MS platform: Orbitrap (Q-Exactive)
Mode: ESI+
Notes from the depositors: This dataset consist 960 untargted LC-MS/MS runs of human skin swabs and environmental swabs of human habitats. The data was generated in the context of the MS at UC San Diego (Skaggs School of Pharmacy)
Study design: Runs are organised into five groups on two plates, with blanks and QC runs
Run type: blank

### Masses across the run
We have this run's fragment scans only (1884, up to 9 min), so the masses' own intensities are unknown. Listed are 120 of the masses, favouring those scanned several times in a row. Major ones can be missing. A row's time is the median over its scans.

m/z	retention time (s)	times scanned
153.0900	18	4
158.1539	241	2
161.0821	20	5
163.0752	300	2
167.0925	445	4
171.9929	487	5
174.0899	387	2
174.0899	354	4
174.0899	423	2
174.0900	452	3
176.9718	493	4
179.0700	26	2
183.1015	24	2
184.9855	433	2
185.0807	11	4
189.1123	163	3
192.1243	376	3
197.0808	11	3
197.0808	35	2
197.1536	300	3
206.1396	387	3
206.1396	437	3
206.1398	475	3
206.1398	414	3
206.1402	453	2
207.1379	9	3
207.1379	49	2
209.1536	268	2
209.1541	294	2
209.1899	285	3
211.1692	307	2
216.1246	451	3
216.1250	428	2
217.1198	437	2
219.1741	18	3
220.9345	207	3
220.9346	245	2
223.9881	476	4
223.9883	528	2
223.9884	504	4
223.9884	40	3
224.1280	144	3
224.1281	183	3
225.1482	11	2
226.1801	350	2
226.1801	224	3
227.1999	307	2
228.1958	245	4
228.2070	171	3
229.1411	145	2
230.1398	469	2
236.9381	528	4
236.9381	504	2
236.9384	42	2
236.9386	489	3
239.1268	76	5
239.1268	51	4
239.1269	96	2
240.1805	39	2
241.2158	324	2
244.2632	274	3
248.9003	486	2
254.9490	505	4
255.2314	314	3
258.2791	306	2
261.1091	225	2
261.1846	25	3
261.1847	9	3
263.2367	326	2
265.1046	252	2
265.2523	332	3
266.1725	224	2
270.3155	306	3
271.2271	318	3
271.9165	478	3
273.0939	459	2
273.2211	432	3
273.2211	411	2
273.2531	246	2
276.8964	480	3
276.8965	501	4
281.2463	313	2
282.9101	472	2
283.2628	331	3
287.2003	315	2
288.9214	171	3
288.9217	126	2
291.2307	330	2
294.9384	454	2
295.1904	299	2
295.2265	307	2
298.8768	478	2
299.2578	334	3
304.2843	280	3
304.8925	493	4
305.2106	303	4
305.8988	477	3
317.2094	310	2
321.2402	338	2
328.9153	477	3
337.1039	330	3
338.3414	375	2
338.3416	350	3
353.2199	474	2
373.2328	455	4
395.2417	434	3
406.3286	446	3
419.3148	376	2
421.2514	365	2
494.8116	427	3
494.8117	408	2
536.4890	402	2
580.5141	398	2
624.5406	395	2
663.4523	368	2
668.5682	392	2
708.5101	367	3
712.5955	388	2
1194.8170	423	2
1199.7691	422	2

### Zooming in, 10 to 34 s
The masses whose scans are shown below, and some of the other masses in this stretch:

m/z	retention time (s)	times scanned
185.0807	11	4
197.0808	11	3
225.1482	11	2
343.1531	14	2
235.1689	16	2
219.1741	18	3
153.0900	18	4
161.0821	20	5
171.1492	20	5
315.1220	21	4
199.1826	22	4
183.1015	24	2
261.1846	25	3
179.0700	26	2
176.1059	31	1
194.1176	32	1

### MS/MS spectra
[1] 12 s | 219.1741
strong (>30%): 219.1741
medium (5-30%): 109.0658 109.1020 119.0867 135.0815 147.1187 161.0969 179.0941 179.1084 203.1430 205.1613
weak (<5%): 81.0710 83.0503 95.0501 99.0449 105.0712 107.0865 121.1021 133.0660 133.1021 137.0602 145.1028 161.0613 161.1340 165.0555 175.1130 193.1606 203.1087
Composition C15H23O+; not identified further. Estimated probability 0.98.

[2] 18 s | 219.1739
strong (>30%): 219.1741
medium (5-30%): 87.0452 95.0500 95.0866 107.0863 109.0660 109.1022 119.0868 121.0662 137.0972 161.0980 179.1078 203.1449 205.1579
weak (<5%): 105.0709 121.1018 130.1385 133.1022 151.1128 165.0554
Composition C15H23O+; not identified further.

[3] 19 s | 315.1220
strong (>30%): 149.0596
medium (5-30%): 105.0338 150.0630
[M+H]+ of C18H18O5; probably Diethylene glycol dibenzoate, O=C(OCCOCCOC(=O)c1ccccc1)c1ccccc1 or a near isomer. Estimated probability 0.89.
Possible structures for C18H18O5 [M+H]+ (probability):
Diethylene glycol dibenzoate, O=C(OCCOCCOC(=O)c1ccccc1)c1ccccc1, p=42%
none of these, p=58%

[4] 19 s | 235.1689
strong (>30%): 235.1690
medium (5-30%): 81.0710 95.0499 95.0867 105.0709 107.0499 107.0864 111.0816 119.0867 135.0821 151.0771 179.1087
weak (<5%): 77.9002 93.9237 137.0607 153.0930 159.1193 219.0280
Composition C15H23O2+; not identified further. Estimated probability 0.96.
Possible structures for C15H22O2 [M+H]+ (probability):
Drimenin, CC1(C)CCCC2(C)C3C(=O)OCC3=CCC12, p=7%
Petasol, C=C(C)C1CC2(C)C(=CC1=O)CCC(O)C2C, p=7%
ligucyperonol, C=C(C)C1CCC2(C)C(=C(C)C(=O)CC2O)C1, p=4%
none of these, p=82%

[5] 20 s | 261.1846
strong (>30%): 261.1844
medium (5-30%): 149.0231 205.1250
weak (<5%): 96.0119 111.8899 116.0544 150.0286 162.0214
Best ion formula, uncertain: C17H25O2+. A better scan would help confirm this.

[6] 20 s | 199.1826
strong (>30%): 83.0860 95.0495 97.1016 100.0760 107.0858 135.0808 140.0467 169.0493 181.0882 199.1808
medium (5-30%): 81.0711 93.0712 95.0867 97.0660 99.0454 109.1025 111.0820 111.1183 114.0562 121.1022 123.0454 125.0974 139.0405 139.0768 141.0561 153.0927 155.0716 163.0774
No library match. No confident formula. By mass alone: 100.0760 C5H10NO+, 97.1016 C7H13+, 83.0860 C6H11+.

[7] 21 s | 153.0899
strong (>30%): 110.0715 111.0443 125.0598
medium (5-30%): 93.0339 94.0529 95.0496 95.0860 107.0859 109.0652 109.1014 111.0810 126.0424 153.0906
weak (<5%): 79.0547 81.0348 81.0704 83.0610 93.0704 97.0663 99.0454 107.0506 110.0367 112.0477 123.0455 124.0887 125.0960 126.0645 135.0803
Best ion formula, uncertain: C9H13O2+.

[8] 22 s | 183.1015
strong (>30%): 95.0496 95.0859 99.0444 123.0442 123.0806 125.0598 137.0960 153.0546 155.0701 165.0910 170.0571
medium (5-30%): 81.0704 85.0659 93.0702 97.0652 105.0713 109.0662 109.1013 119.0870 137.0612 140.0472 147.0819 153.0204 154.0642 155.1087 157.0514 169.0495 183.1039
Ion C10H15O3+, likely [M+H]+ of C10H14O3; structure open. Estimated probability 0.85.

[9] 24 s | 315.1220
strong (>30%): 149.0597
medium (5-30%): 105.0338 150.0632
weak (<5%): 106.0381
[M+H]+ of C18H18O5; probably Diethylene glycol dibenzoate, O=C(OCCOCCOC(=O)c1ccccc1)c1ccccc1 or a near isomer. Estimated probability 0.89.
Possible structures for C18H18O5 [M+H]+ (probability):
Diethylene glycol dibenzoate, O=C(OCCOCCOC(=O)c1ccccc1)c1ccccc1, p=42%
none of these, p=58%

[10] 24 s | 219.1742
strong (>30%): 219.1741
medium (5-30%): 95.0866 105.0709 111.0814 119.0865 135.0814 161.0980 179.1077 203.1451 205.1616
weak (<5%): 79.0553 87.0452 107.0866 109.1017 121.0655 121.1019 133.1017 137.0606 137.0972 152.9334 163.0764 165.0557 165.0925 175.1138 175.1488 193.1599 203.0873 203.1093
Best ion formula, uncertain: C15H23O+.

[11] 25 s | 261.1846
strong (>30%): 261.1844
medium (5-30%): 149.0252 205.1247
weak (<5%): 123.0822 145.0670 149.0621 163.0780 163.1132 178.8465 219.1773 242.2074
Best ion formula, uncertain: C17H25O2+. A better scan would help confirm this.

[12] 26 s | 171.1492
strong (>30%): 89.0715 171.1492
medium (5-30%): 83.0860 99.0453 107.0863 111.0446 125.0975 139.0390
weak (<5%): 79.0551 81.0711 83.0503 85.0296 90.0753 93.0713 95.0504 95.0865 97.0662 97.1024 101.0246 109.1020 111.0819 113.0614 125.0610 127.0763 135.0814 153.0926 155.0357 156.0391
Ion C9H19N2O+, likely [M+H]+ of C9H18N2O; structure open. Estimated probability 0.90.
Possible structures for C9H18N2O [M+H]+ (probability):
3-Cyclohexyl-1,1-dimethylurea, CN(C)C(=O)NC1CCCCC1, p=25%
1-Cyclohexyl-3-ethylurea, CCNC(=O)NC1CCCCC1, p=5%
none of these, p=70%

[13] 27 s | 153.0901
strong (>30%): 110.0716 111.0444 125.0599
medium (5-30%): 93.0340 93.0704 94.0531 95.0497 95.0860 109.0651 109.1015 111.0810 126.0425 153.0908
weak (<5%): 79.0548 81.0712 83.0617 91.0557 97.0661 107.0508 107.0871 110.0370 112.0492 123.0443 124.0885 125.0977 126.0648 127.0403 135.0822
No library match. No confident formula. Precursor loses C2H4 to 125.0599, C2H2O to 111.0810, C3H6 to 111.0444. By mass alone: 125.0599 C7H9O2+, 111.0810 C7H11O+, 111.0444 C6H7O2+, 110.0716 C5H8N3+, 95.0497 C6H7O+.

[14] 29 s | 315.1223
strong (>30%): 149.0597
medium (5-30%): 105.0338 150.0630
[M+H]+ of C18H18O5; probably Diethylene glycol dibenzoate, O=C(OCCOCCOC(=O)c1ccccc1)c1ccccc1 or a near isomer. Estimated probability 0.89.
Possible structures for C18H18O5 [M+H]+ (probability):
Diethylene glycol dibenzoate, O=C(OCCOCCOC(=O)c1ccccc1)c1ccccc1, p=42%
none of these, p=58%

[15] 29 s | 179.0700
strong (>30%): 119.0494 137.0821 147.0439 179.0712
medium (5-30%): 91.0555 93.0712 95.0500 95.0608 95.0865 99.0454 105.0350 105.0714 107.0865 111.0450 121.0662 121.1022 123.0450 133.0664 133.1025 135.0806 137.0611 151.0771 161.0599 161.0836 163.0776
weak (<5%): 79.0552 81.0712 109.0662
Composition C10H11O3+; not identified further. A better scan would help confirm this.

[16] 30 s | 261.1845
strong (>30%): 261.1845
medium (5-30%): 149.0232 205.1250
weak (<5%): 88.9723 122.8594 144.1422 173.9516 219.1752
Best ion formula, uncertain: C17H25O2+. The call may need more than this one scan.

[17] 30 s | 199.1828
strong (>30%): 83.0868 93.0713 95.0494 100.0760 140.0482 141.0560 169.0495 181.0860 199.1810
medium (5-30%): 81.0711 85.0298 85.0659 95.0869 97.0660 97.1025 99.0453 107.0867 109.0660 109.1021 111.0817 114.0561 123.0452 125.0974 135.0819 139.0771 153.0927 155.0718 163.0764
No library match. No confident formula. By mass alone: 100.0760 C5H10NO+.

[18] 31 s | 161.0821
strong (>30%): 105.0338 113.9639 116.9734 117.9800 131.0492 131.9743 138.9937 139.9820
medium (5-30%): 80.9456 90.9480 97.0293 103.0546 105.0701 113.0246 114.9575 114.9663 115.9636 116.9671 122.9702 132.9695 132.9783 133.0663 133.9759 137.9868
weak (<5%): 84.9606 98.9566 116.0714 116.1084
Likely inorganic or metal-containing ion. Estimated probability 0.80.

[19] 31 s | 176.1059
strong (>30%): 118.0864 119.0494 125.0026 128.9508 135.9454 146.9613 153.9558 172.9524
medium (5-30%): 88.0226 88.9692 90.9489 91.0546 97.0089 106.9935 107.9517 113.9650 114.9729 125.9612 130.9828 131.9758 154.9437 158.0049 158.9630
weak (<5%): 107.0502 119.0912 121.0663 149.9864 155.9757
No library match. No confident formula. By mass alone: 91.0546 C7H7+.

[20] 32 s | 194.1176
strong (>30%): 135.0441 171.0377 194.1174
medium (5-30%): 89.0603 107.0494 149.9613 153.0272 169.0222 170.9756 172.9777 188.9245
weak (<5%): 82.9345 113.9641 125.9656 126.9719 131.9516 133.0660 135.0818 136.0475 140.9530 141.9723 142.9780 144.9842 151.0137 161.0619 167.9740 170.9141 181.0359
Composition C11H16NO2+; not identified further.

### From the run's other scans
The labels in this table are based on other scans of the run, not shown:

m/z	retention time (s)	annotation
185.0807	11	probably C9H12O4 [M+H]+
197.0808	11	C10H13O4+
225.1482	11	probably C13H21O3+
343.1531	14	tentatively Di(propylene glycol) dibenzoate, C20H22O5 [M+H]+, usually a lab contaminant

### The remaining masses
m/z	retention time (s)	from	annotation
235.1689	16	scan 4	C15H23O2+
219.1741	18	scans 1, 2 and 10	C15H23O+
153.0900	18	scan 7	tentatively C9H13O2+
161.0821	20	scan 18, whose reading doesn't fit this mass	unknown
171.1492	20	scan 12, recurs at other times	probably C9H18N2O [M+H]+ (perhaps background, or a peak's tail)
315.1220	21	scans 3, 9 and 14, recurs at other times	likely Diethylene glycol dibenzoate or an isomer, C18H18O5 [M+H]+, usually a lab contaminant (perhaps background, or a peak's tail)
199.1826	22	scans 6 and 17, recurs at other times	unknown (perhaps background, or a peak's tail)
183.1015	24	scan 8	probably C10H14O3 [M+H]+
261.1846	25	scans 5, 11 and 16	tentatively C17H25O2+
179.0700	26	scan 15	probably C10H11O3+
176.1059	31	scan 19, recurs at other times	unknown (perhaps background, or a peak's tail)
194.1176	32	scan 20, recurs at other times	probably C11H16NO2+ (perhaps background, or a peak's tail)